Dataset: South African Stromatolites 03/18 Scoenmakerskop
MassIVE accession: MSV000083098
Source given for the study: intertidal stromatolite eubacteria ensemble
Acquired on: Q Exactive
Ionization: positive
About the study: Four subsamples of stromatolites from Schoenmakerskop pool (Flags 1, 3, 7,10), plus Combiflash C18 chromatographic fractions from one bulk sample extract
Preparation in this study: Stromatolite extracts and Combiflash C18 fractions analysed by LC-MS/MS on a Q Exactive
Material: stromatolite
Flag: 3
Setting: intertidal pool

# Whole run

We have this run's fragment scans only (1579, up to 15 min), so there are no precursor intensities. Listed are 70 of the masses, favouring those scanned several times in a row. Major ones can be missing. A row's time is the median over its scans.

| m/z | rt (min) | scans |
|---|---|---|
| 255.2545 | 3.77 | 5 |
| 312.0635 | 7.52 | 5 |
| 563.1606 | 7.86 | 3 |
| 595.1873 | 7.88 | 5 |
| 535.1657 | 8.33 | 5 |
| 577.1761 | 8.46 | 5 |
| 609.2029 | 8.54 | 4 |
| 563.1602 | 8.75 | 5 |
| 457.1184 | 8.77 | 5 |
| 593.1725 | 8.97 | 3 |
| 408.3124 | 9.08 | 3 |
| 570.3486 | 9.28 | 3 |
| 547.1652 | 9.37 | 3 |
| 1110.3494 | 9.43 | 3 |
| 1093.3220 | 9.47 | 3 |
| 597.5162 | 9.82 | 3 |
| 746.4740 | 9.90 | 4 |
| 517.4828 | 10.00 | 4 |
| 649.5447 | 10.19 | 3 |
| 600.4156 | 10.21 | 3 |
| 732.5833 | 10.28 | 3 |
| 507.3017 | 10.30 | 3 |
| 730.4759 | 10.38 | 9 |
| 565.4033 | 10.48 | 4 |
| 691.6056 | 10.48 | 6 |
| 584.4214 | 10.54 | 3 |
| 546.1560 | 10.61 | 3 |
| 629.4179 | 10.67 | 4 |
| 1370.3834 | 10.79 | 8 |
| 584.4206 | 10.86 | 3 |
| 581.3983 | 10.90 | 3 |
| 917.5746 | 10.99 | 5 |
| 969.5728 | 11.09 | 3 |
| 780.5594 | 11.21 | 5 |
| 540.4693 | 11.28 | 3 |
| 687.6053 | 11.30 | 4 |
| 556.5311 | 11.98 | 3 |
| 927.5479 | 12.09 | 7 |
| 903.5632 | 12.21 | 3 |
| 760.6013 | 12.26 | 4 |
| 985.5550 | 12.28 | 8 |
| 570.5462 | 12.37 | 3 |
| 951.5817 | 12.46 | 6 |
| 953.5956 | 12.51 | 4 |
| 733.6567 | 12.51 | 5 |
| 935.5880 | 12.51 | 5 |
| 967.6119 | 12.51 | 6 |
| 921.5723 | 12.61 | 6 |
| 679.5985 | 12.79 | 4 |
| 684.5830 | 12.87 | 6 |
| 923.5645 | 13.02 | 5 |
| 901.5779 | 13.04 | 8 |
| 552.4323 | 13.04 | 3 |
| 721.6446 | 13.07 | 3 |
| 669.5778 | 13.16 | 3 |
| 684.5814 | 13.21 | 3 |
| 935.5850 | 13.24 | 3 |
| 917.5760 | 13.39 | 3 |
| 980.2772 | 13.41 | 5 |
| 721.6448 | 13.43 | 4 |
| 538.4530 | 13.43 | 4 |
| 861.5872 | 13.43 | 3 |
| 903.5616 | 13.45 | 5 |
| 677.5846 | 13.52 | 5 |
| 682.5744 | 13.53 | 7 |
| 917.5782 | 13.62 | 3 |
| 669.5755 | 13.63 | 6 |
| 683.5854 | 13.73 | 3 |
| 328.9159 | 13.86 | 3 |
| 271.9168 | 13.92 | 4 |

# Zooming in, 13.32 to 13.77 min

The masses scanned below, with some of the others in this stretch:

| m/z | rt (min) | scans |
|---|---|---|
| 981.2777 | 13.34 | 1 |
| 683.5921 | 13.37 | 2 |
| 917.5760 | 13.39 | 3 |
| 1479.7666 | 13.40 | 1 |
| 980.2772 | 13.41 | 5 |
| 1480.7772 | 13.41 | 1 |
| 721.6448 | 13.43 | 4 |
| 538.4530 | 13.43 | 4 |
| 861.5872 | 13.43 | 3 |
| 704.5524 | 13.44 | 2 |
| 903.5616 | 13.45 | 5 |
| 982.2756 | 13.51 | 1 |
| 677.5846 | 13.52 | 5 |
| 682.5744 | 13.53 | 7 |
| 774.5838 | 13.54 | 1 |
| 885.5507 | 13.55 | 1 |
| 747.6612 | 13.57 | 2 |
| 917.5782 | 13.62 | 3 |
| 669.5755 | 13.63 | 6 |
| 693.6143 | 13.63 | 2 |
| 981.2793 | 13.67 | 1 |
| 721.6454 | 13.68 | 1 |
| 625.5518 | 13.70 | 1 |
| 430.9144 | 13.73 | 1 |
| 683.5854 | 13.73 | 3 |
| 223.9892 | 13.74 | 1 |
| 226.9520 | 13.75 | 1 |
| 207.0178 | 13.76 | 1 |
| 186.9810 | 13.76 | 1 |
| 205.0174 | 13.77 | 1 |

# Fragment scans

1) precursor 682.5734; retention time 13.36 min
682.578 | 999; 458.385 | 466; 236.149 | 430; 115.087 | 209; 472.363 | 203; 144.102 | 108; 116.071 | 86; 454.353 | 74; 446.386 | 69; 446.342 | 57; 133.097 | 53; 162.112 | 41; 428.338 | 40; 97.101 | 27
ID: Candidate ion formulas, none certain: C39H76N3O6+ 0.09. Fragments with one fitting formula: 144.102 C7H14NO2+, 133.097 C5H13N2O2+, 116.071 C5H10NO2+, 115.087 C5H11N2O+, 97.101 C7H13+.

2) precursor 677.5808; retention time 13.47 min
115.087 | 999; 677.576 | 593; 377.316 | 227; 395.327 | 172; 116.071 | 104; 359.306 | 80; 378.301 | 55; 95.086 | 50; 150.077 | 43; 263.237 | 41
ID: Candidate ion formulas, none certain: C41H77N2O5+ 0.28. Fragments with one fitting formula: 116.071 C5H10NO2+, 115.087 C5H11N2O+, 95.086 C7H11+.

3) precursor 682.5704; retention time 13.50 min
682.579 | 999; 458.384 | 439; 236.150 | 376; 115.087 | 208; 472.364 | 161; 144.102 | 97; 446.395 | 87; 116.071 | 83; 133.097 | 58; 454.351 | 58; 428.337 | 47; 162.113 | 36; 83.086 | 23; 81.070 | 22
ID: Fragments with one fitting formula: 162.113 C7H16NO3+, 133.097 C5H13N2O2+, 116.071 C5H10NO2+, 115.087 C5H11N2O+, 83.086 C6H11+.

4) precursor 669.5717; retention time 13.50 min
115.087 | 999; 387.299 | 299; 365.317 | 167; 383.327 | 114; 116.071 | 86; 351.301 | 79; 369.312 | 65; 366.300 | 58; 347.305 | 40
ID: Fragments with one fitting formula: 116.071 C5H10NO2+, 115.087 C5H11N2O+.

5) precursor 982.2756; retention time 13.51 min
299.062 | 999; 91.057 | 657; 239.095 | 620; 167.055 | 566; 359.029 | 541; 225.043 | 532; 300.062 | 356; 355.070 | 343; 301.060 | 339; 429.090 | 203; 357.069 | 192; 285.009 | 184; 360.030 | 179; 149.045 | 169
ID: Reads as siloxane background ion.

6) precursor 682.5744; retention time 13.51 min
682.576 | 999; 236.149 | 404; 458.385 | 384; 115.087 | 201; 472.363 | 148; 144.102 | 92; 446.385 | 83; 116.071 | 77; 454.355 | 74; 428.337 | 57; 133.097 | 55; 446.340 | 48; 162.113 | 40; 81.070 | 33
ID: Likely formula C39H75N3O6 ([M+H]+, ion C39H76N3O6+). A better scan would help confirm this.
Possible structures for C39H75N3O6 [M+H]+ (probability): CC(C)CCCCCCCCCCCC(=O)OC(CCCCCCCCCCCC(C)C)CC(=O)NCC(=O)NC(CCCN)C(=O)O (in silico): 15%; not listed: 85%
Annotated peaks: m/z 81.070 C6H9+; m/z 115.087 C5H11N2O+; m/z 116.071 C5H10NO2+; m/z 133.097 C5H13N2O2+; m/z 144.102 C7H14NO2+; m/z 162.113 C7H16NO3+; m/z 236.149 C10H22NO5+; m/z 428.337 C24H46NO5+; m/z 446.385 C25H52NO5+; m/z 454.355 C26H48NO5+; m/z 458.385 C26H52NO5+; m/z 472.363 C26H50NO6+; m/z 682.576 C39H76N3O6+ (precursor)

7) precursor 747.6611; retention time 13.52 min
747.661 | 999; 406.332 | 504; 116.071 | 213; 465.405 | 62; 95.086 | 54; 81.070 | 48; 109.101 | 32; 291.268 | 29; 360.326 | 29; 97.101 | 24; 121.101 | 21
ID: Candidate ion formulas, none certain: C46H87N2O5+ 0.28. Fragments with one fitting formula: 116.071 C5H10NO2+, 109.101 C8H13+, 95.086 C7H11+, 81.070 C6H9+.

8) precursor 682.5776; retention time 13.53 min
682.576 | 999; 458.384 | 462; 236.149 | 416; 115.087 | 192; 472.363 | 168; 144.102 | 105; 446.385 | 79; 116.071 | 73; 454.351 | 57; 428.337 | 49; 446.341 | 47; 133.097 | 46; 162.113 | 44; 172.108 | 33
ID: Likely formula C39H75N3O6 ([M+H]+, ion C39H76N3O6+). A better scan would help confirm this.
Possible structures for C39H75N3O6 [M+H]+ (probability): CC(C)CCCCCCCCCCCC(=O)OC(CCCCCCCCCCCC(C)C)CC(=O)NCC(=O)NC(CCCN)C(=O)O (in silico): 15%; not listed: 85%
Annotated peaks: m/z 115.087 C5H11N2O+; m/z 116.071 C5H10NO2+; m/z 133.097 C5H13N2O2+; m/z 144.102 C7H14NO2+; m/z 162.113 C7H16NO3+; m/z 172.108 C7H14N3O2+; m/z 236.149 C10H22NO5+; m/z 428.337 C24H46NO5+; m/z 446.385 C25H52NO5+; m/z 454.351 C26H48NO5+; m/z 458.384 C26H52NO5+; m/z 472.363 C26H50NO6+; m/z 682.576 C39H76N3O6+ (precursor)

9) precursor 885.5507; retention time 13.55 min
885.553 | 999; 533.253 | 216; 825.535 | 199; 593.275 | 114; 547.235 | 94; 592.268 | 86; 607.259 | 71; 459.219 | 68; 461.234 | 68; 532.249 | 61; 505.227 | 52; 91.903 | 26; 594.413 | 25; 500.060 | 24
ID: Ion formula probably C55H73N4O6+.
Annotated peaks: m/z 505.227 C31H29N4O3+; m/z 532.249 C35H34NO4+; m/z 533.253 C33H33N4O3+; m/z 547.235 C33H31N4O4+; m/z 592.268 C37H38NO6+; m/z 593.275 C35H37N4O5+; m/z 607.259 C35H35N4O6+; m/z 825.535 C53H69N4O4+ (loss of C2H4O2); m/z 885.553 C55H73N4O6+ (precursor)

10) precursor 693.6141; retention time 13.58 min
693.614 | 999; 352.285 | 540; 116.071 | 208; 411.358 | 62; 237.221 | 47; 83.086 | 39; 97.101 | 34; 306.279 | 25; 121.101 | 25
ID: Likely formula C42H80N2O5 ([M+H]+, ion C42H81N2O5+). A better scan would help confirm this.
Possible structures for C42H80N2O5 [M+H]+ (probability): CCCCCCCCC=CCCCCCCCC(=O)OC(CCCCCCCCCC)CCCCCCCC(=O)NC(CCCN)C(=O)O: 10%; CCCCCCCCC=CCCCCCCCC(=O)OC(CCCCCCCCCCCCCCCC)CC(=O)NC(CCCN)C(=O)O (in silico): 5%; CCCCCCCCCCCCCCCC(CC(=O)NC(CCCN)C(=O)O)OC(=O)CCCCCCCCCC1CC1CCCCCC: 3%; not listed: 82%
Annotated peaks: m/z 83.086 C6H11+; m/z 97.101 C7H13+; m/z 116.071 C5H10NO2+; m/z 121.101 C9H13+; m/z 237.221 C16H29O+; m/z 306.279 C20H36NO+; m/z 352.285 C21H38NO3+; m/z 411.358 C24H47N2O3+; m/z 693.614 C42H81N2O5+ (precursor)

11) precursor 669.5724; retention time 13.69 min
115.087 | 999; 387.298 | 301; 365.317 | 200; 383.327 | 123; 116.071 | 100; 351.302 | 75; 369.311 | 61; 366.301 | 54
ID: Fragments with one fitting formula: 116.071 C5H10NO2+, 115.087 C5H11N2O+.

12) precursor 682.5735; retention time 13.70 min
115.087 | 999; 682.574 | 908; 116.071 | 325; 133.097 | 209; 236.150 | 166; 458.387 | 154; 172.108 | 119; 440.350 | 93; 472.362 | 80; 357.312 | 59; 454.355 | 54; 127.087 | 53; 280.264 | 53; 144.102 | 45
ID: Likely formula C39H75N3O6 ([M+H]+, ion C39H76N3O6+).
Possible structures for C39H75N3O6 [M+H]+ (probability): CC(C)CCCCCCCCCCCC(=O)OC(CCCCCCCCCCCC(C)C)CC(=O)NCC(=O)NC(CCCN)C(=O)O (in silico): 21%; not listed: 79%
Annotated peaks: m/z 115.087 C5H11N2O+; m/z 116.071 C5H10NO2+; m/z 127.087 C6H11N2O+; m/z 133.097 C5H13N2O2+; m/z 144.102 C7H14NO2+; m/z 172.108 C7H14N3O2+; m/z 236.150 C10H22NO5+; m/z 280.264 C18H34NO+; m/z 357.312 C20H41N2O3+; m/z 440.350 C24H46N3O4+; m/z 454.355 C26H48NO5+; m/z 472.362 C26H50NO6+; m/z 682.574 C39H76N3O6+ (precursor)

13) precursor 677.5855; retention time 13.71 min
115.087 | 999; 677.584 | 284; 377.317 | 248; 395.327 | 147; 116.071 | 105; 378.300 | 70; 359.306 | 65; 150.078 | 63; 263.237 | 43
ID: Likely formula C41H76N2O5 ([M+H]+, ion C41H77N2O5+).
Possible structures for C41H76N2O5 [M+H]+ (probability): CCCCCCCCC=CCCCCCCCC(=O)OC(C=CCCCCCCCC)CCCCCCC(=O)NC(CCCN)C(=O)O: 6%; CCCCCCCCC=CCCCCCCCC(=O)OC(CCCCCC=CCCCCCCCC)CC(=O)NC(CCCN)C(=O)O (in silico): 5%; not listed: 89%
Annotated peaks: m/z 115.087 C5H11N2O+; m/z 116.071 C5H10NO2+; m/z 263.237 C18H31O+; m/z 359.306 C23H39N2O+; m/z 377.317 C23H41N2O2+; m/z 378.300 C23H40NO3+; m/z 395.327 C23H43N2O3+; m/z 677.584 C41H77N2O5+ (precursor)

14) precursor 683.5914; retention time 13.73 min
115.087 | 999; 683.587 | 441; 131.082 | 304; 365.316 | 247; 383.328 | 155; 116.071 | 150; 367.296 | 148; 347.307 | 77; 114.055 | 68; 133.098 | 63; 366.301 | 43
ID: Likely formula C40H78N2O6 ([M+H]+, ion C40H79N2O6+).
Annotated peaks: m/z 114.055 C5H8NO2+; m/z 115.087 C5H11N2O+; m/z 116.071 C5H10NO2+; m/z 131.082 C5H11N2O2+; m/z 133.098 C5H13N2O2+; m/z 347.307 C22H39N2O+; m/z 365.316 C22H41N2O2+; m/z 366.301 C22H40NO3+; m/z 367.296 C21H39N2O3+; m/z 383.328 C22H43N2O3+; m/z 683.587 C40H79N2O6+ (precursor)

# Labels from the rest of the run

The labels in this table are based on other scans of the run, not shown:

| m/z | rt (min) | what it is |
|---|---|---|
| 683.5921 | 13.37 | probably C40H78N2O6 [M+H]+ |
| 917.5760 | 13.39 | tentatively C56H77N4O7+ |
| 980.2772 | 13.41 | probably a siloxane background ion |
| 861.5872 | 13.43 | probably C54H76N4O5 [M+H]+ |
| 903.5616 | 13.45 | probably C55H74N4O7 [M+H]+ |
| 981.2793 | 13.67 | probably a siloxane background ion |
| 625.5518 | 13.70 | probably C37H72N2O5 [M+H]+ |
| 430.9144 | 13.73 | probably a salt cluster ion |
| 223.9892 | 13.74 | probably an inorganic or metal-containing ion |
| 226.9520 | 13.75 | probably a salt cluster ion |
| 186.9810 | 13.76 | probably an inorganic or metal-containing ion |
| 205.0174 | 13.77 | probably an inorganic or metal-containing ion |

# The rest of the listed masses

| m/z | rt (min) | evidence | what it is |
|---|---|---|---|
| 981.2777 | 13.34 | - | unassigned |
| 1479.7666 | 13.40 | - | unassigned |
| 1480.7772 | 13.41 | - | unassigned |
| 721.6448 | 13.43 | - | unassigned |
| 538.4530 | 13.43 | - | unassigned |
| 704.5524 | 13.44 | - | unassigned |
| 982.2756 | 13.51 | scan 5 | probably a siloxane background ion |
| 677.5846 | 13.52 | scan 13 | probably C41H76N2O5 [M+H]+ |
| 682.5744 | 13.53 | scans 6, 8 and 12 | probably C39H75N3O6 [M+H]+ |
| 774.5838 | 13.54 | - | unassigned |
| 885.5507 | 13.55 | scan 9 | tentatively C55H73N4O6+ |
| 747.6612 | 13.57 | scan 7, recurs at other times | unassigned (perhaps background, or a peak's tail) |
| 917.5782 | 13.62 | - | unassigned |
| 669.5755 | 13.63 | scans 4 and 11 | unassigned |
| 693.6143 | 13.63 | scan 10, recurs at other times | probably C42H80N2O5 [M+H]+ (perhaps background, or a peak's tail) |
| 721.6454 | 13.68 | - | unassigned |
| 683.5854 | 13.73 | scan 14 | probably C40H78N2O6 [M+H]+ |
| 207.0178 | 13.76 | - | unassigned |